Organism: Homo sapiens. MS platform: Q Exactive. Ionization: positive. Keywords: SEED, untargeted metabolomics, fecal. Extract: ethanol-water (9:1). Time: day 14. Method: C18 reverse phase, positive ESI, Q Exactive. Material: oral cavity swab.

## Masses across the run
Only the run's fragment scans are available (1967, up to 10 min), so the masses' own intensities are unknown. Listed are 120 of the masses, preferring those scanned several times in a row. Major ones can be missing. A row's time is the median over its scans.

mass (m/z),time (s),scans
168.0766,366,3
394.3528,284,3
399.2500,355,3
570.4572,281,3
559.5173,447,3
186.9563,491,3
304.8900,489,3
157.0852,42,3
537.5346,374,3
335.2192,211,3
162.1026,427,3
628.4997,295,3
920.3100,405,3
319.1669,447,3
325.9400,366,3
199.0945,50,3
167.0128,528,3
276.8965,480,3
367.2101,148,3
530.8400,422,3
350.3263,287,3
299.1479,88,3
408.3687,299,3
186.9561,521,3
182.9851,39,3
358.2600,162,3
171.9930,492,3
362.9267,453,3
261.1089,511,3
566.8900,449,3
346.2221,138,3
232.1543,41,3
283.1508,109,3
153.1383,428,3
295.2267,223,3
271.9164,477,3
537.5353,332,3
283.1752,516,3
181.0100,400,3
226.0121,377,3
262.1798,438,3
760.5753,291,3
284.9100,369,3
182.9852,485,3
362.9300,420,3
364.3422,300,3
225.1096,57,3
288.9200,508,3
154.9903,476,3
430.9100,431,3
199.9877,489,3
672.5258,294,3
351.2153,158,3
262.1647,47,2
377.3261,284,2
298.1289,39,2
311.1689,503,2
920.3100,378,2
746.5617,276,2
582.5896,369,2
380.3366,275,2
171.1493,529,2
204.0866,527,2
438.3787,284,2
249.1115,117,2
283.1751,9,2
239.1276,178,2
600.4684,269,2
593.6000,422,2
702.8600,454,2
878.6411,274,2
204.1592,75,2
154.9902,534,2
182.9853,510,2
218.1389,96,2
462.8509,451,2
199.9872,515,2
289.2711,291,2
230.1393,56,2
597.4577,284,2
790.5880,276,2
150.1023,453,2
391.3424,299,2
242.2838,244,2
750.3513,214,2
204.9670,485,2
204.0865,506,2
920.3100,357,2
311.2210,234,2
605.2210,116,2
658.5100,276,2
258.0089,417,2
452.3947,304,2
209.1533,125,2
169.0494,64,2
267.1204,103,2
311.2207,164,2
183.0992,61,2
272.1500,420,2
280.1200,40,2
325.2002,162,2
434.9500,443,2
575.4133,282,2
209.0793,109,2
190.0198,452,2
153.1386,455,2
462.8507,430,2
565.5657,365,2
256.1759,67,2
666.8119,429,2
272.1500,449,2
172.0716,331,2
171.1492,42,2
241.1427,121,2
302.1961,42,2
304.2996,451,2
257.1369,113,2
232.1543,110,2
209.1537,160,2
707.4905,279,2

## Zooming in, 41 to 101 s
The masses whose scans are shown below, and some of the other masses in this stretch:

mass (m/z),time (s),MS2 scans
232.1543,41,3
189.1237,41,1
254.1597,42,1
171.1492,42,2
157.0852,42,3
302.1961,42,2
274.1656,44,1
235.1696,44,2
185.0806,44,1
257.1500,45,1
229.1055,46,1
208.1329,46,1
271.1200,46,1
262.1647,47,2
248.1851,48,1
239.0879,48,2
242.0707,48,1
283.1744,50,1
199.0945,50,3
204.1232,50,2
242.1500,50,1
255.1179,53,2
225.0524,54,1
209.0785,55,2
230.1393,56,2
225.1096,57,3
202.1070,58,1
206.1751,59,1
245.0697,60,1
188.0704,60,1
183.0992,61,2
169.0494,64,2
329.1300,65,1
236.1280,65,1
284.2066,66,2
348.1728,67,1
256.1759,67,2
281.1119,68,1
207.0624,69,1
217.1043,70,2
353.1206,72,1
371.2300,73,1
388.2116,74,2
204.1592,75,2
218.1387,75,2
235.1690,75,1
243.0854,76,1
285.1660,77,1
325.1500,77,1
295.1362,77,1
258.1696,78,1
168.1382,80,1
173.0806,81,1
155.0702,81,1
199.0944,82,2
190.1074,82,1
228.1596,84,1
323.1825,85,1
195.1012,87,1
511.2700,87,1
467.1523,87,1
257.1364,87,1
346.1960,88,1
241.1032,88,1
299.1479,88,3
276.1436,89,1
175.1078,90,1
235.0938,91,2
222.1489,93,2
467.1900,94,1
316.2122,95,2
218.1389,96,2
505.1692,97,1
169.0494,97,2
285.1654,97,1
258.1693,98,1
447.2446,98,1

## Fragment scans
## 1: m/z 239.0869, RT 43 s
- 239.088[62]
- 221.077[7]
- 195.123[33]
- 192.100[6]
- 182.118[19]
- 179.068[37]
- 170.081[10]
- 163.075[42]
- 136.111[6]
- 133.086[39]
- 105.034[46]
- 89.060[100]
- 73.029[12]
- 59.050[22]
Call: By mass alone: 73.029 C3H5O2+, 59.050 C3H7O+.

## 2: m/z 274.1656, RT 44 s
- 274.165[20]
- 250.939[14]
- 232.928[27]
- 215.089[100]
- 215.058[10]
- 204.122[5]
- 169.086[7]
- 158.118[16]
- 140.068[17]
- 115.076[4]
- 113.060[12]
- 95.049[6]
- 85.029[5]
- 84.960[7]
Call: Tentative composition C13H24NO5+. This scan alone may not settle the call. Some main peaks are unassigned, so the spectrum may be mixed.

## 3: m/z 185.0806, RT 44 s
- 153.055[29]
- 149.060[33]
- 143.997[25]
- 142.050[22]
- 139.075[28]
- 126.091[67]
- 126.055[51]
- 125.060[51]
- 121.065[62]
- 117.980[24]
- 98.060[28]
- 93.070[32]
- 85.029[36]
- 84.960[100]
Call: Ion C9H13O4+, likely [M+H]+ of C9H12O4; structure open.

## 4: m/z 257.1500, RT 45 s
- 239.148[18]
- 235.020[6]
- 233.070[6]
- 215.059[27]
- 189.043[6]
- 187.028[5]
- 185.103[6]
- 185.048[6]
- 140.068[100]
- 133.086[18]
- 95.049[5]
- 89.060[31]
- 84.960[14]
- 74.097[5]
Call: Tentative composition C15H22NaO2+. Another ion of the same compound would help confirm this. Some main peaks are unassigned, so the spectrum may be mixed.

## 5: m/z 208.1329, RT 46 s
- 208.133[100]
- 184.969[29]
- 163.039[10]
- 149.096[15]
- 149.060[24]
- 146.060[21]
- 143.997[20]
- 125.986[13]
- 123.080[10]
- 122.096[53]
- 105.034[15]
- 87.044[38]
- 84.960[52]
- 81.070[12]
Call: Tentative composition C12H18NO2+.
Peak formulas, by exact mass:
81.070 C6H9+
87.044 C4H7O2+
105.034 C7H5O+
122.096 C8H12N+
123.080 C8H11O+
146.060 C9H8NO+
149.060 C9H9O2+
149.096 C10H13O+
208.133 precursor

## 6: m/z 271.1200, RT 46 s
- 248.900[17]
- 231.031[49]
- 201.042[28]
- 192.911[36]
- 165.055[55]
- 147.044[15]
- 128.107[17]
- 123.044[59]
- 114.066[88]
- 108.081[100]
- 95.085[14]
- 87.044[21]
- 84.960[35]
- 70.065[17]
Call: By mass alone: 108.081 C7H10N+, 95.085 C7H11+, 87.044 C4H7O2+, 70.065 C4H8N+.

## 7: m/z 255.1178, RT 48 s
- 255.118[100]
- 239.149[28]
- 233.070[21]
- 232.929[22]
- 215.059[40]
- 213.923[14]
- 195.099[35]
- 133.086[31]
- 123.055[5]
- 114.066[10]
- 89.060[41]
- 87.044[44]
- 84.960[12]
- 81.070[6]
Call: By mass alone: 89.060 C4H9O2+, 87.044 C4H7O2+, 81.070 C6H9+.

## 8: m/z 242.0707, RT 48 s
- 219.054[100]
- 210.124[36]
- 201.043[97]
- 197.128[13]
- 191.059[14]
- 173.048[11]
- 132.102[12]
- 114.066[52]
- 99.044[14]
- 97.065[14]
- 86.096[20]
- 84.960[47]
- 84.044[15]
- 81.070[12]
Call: By mass alone: 86.096 C5H12N+, 84.044 C4H6NO+, 81.070 C6H9+.

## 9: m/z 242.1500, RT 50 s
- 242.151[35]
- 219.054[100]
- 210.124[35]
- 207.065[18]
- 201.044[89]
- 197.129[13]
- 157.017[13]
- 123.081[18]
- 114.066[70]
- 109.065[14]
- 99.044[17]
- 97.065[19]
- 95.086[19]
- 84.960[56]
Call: Mass differences fit CH4O to 210.124, CH3NO to 197.129. By mass alone: 95.086 C7H11+.

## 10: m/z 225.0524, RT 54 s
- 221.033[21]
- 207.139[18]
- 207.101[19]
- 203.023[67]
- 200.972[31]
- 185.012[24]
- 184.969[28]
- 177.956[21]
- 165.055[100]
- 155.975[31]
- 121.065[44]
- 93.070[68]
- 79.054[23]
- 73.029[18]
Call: By mass alone: 79.054 C6H7+, 73.029 C3H5O2+.

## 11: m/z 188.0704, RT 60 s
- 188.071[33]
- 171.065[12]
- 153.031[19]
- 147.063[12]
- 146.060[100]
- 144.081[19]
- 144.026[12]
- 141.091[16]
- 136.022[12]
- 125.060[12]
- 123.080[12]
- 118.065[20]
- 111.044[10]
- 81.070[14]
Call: The ion is C11H10NO2+.
Peak formulas, by exact mass:
111.044 C6H7O2+
118.065 C8H8N+
144.081 C10H10N+
146.060 C9H8NO+
188.071 precursor

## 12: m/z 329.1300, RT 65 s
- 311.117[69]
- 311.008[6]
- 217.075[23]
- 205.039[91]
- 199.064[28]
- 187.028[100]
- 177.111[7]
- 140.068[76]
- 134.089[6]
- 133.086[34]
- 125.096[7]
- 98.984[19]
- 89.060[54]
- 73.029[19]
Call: By mass alone: 89.060 C4H9O2+, 73.029 C3H5O2+.

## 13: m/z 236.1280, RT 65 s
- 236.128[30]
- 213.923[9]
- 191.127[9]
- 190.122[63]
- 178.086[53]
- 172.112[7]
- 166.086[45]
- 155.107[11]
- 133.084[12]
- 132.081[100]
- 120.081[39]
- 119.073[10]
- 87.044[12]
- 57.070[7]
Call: [M+H]+ of C13H17NO3, probably 2-(3-oxobutylamino)-3-phenylpropanoic acid, CC(=O)CCNC(Cc1ccccc1)C(=O)O. Class: Carboxylic acids and derivatives.
Possible structures for C13H17NO3 [M+H]+ (probability):
72% 2-(3-oxobutylamino)-3-phenylpropanoic acid, CC(=O)CCNC(Cc1ccccc1)C(=O)O
4% 2-amino-3-[4-(3-oxobutyl)phenyl]propanoic acid, CC(=O)CCc1ccc(CC(N)C(=O)O)cc1
24% not listed
Peak formulas, by exact mass:
57.070 C4H9+
87.044 C4H7O2+
119.073 C8H9N+•
120.081 C8H10N+ phenylalanine immonium
132.081 C9H10N+
155.107 C9H15O2+
166.086 C9H12NO2+
172.112 C12H14N+
178.086 C10H12NO2+
190.122 C12H16NO+
236.128 precursor

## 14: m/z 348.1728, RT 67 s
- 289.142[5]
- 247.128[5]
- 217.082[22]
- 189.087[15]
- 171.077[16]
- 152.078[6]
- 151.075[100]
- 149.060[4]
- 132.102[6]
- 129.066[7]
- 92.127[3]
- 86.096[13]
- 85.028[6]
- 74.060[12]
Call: By mass alone: 86.096 C5H12N+, 85.028 C4H5O2+, 74.060 C3H8NO+.

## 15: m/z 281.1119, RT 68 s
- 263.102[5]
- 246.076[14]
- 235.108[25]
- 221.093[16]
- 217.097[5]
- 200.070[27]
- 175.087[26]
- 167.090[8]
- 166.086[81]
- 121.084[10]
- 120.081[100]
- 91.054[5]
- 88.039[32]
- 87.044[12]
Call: Asp-Phe, C13H16N2O5, [M+H]+, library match (level 2). SMILES NC(CC(=O)O)C(=O)NC(Cc1ccccc1)C(=O)O. Class: Carboxylic acids and derivatives.
Peak formulas, by exact mass:
88.039 C3H6NO2+
91.054 C7H7+ benzyl/tropylium
120.081 C8H10N+ phenylalanine immonium
166.086 C9H12NO2+
175.087 C10H11N2O+
200.070 C12H10NO2+
217.097 C12H13N2O2+
221.093 C11H13N2O3+
235.108 C12H15N2O3+
246.076 C13H12NO4+
263.102 C13H15N2O4+

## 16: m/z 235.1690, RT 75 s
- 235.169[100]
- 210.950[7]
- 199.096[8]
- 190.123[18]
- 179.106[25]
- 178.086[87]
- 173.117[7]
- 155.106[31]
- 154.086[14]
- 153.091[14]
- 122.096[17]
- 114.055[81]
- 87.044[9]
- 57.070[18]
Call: The ion is C15H23O2+. This scan alone may not settle the call. Some main peaks are unassigned, so the spectrum may be mixed.

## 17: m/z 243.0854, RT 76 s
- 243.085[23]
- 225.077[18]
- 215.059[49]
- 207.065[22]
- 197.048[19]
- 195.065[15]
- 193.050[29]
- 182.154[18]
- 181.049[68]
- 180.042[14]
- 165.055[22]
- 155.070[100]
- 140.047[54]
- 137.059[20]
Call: Ion C11H15O6+, likely [M+H]+ of C11H14O6; structure open. Class: Organooxygen compounds.
Possible structures for C11H14O6 [M+H]+ (probability):
48% 2,3-dihydroxy-1-(4-hydroxy-3,5-dimethoxyphenyl)propan-1-one, COc1cc(C(=O)C(O)CO)cc(OC)c1O
4% methyl 2-hydroxy-2-(4-hydroxy-3,5-dimethoxyphenyl)acetate, COC(=O)C(O)c1cc(OC)c(O)c(OC)c1
48% not listed
Peak formulas, by exact mass:
137.059 C8H9O2+
140.047 C7H8O3+•
155.070 C8H11O3+
165.055 C9H9O3+
180.042 C9H8O4+•
181.049 C9H9O4+
193.050 C10H9O4+
195.065 C10H11O4+
207.065 C11H11O4+
225.077 C11H13O5+
243.085 precursor

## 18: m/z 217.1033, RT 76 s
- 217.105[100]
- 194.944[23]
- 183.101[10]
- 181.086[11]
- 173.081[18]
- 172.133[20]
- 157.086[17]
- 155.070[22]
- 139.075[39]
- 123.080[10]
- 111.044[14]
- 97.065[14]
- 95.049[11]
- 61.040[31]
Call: No confident match or formula.

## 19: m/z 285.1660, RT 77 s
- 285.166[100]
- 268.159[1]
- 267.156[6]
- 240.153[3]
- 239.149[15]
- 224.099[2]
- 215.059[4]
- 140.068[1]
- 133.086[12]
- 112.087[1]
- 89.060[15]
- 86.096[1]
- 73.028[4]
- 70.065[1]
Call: Formula candidates: C10H25N2O7+ 0.82. If right, neutral C10H24N2O7, [M+H]+. Under C10H25N2O7+: fragments: 267.156 C10H23N2O6+, 133.086 C6H13O3+, 89.060 C4H9O2+, 86.096 C5H12N+, 73.028 C3H5O2+, 70.065 C4H8N+. Mass differences fit H2O to 267.156.

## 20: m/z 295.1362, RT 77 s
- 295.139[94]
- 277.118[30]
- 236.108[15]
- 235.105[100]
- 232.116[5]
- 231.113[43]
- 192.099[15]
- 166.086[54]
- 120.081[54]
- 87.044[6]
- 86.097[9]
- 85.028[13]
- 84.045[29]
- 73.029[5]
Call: By mass alone: 87.044 C4H7O2+, 86.097 C5H12N+, 85.028 C4H5O2+, 84.045 C4H6NO+.

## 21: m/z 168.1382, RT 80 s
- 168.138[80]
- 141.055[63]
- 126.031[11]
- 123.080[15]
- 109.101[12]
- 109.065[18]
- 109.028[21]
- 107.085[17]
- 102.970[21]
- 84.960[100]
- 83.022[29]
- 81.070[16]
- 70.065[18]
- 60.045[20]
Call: Ion C10H18NO+, likely [M+NH4]+ of C10H14O; structure open. Some main peaks are unassigned, so the spectrum may be mixed.

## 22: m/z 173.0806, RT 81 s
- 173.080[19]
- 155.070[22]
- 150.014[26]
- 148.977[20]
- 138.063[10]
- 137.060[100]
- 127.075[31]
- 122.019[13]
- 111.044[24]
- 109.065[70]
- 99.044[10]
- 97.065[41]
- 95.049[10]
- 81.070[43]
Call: The ion is C8H13O4+.
Peak formulas, by exact mass:
81.070 C6H9+
95.049 C6H7O+
97.065 C6H9O+
99.044 C5H7O2+
109.065 C7H9O+
111.044 C6H7O2+
127.075 C7H11O2+
137.060 C8H9O2+
155.070 C8H11O3+
173.080 precursor

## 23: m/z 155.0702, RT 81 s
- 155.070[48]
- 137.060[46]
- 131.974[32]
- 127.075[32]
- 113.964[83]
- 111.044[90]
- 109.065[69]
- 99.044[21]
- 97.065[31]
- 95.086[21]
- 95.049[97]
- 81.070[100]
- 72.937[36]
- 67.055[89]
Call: The ion is C8H11O3+.
Peak formulas, by exact mass:
67.055 C5H7+
81.070 C6H9+
95.049 C6H7O+
97.065 C6H9O+
99.044 C5H7O2+
109.065 C7H9O+
111.044 C6H7O2+
127.075 C7H11O2+
137.060 C8H9O2+
155.070 precursor

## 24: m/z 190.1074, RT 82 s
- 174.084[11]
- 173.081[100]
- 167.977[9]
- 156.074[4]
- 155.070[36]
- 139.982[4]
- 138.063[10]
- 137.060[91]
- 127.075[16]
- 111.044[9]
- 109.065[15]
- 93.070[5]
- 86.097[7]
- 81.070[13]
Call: The ion is C8H16NO4+.
Peak formulas, by exact mass:
81.070 C6H9+
93.070 C7H9+
109.065 C7H9O+
111.044 C6H7O2+
127.075 C7H11O2+
137.060 C8H9O2+
155.070 C8H11O3+
173.081 C8H13O4+

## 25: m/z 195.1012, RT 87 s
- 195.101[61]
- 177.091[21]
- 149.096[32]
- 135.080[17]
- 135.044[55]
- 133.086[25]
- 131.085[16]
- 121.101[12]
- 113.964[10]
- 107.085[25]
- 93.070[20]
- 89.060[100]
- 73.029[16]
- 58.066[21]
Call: The ion is C11H15O3+.
Peak formulas, by exact mass:
73.029 C3H5O2+
93.070 C7H9+
107.085 C8H11+
121.101 C9H13+
131.085 C10H11+
135.044 C8H7O2+
135.080 C9H11O+
149.096 C10H13O+
177.091 C11H13O2+
195.101 precursor

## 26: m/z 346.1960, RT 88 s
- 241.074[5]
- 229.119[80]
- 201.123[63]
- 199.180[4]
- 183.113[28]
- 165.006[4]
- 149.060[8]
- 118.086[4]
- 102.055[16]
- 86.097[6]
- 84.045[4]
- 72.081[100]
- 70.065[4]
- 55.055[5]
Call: Ion C15H28N3O6+, likely [M+H]+ of C15H27N3O6; structure open.
Possible structures for C15H27N3O6 [M+H]+ (probability):
28% Val-Glu-Val, CC(C)C(N)C(=O)NC(CCC(=O)O)C(=O)NC(C(=O)O)C(C)C
10% Glu-Val-Val, CC(C)C(NC(=O)C(NC(=O)C(N)CCC(=O)O)C(C)C)C(=O)O
62% not listed
Peak formulas, by exact mass:
55.055 C4H7+
72.081 C4H10N+
84.045 C4H6NO+
86.097 C5H12N+
102.055 C4H8NO2+
149.060 C9H9O2+
183.113 C9H15N2O2+
199.180 C11H23N2O+
201.123 C9H17N2O3+
229.119 C10H17N2O4+

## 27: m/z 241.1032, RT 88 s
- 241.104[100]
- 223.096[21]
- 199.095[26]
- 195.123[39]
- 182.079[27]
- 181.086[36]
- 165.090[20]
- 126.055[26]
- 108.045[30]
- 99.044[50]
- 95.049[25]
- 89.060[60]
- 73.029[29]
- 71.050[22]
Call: By mass alone: 89.060 C4H9O2+, 73.029 C3H5O2+, 71.050 C4H7O+.

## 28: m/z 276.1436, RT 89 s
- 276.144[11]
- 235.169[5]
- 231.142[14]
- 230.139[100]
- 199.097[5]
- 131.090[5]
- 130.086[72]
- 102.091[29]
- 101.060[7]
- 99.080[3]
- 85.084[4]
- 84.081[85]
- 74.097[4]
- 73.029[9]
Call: Ion C12H22NO6+, likely [M+H]+ of C12H21NO6; structure open. Class: Carboxylic acids and derivatives.
Peak formulas, by exact mass:
73.029 C3H5O2+
84.081 C5H10N+
101.060 C5H9O2+
102.091 C5H12NO+
130.086 C6H12NO2+
199.097 C10H15O4+
230.139 C11H20NO4+
276.144 precursor

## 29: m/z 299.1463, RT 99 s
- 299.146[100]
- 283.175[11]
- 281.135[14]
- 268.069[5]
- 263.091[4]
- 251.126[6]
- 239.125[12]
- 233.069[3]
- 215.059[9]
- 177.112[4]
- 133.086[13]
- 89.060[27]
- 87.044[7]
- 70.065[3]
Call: Mass differences fit H2O to 281.135, C2H4O2 to 239.125. By mass alone: 89.060 C4H9O2+, 87.044 C4H7O2+, 70.065 C4H8N+.

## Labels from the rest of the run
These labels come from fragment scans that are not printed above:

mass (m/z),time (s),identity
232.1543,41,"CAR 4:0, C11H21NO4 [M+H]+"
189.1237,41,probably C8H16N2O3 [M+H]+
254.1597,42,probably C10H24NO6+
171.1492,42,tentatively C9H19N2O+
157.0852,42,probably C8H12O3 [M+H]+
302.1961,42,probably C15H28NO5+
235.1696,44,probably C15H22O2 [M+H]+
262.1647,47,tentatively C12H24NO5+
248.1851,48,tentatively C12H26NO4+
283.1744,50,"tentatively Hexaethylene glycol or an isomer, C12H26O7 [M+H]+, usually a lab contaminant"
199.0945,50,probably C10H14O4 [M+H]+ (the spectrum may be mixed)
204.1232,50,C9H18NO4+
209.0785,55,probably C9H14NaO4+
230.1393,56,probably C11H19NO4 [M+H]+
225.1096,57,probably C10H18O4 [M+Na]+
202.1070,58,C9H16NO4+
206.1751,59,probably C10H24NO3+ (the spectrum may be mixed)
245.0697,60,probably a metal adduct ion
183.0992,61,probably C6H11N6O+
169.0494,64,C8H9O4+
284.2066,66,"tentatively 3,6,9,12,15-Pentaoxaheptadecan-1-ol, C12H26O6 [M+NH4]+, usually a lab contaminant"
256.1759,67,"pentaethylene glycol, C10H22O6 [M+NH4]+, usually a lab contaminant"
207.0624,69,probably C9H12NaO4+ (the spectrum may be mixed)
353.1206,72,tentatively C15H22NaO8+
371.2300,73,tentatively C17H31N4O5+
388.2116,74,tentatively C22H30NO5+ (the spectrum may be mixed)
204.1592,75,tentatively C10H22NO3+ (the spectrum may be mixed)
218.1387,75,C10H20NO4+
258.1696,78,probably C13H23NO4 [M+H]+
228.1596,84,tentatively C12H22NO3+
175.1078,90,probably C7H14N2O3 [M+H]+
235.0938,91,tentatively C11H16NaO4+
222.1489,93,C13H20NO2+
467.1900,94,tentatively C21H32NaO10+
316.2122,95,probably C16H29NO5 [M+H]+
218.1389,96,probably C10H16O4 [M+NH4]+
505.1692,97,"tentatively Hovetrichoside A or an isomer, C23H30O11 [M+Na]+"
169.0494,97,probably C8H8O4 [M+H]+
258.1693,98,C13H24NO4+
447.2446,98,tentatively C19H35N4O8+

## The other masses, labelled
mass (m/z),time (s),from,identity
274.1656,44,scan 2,tentatively C13H24NO5+ (the spectrum may be mixed)
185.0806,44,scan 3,probably C9H12O4 [M+H]+
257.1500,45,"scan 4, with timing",probably [M+Na]+ of the molecule that gives 235.1696 (C15H22O2)
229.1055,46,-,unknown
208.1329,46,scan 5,tentatively C12H18NO2+
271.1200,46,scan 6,unknown
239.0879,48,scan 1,unknown
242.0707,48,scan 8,unknown
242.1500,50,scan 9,unknown
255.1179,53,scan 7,unknown
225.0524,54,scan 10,unknown
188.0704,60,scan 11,C11H10NO2+
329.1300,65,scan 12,unknown
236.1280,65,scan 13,"likely 2-(3-oxobutylamino)-3-phenylpropanoic acid, C13H17NO3 [M+H]+"
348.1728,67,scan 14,unknown
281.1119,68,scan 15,"putatively Asp-Phe, C13H16N2O5 [M+H]+"
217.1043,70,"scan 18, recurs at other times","unknown (perhaps background, or a peak's tail)"
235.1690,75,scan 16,probably C15H23O2+ (the spectrum may be mixed)
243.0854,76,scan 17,probably C11H14O6 [M+H]+
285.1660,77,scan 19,unknown
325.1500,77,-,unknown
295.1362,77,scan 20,unknown
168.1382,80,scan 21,probably C10H14O [M+NH4]+ (the spectrum may be mixed)
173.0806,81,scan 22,C8H13O4+
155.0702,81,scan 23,C8H11O3+
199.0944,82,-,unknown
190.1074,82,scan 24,C8H16NO4+
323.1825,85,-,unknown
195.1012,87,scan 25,C11H15O3+
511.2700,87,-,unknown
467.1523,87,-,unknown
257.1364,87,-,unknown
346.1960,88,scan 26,probably C15H27N3O6 [M+H]+
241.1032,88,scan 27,unknown
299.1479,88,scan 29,unknown
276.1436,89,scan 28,probably C12H21NO6 [M+H]+
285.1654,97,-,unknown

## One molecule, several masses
- At 44 s, 2 masses probably come from one molecule, C15H22O2: 235.1696 [M+H]+ and 257.1500 [M+Na]+.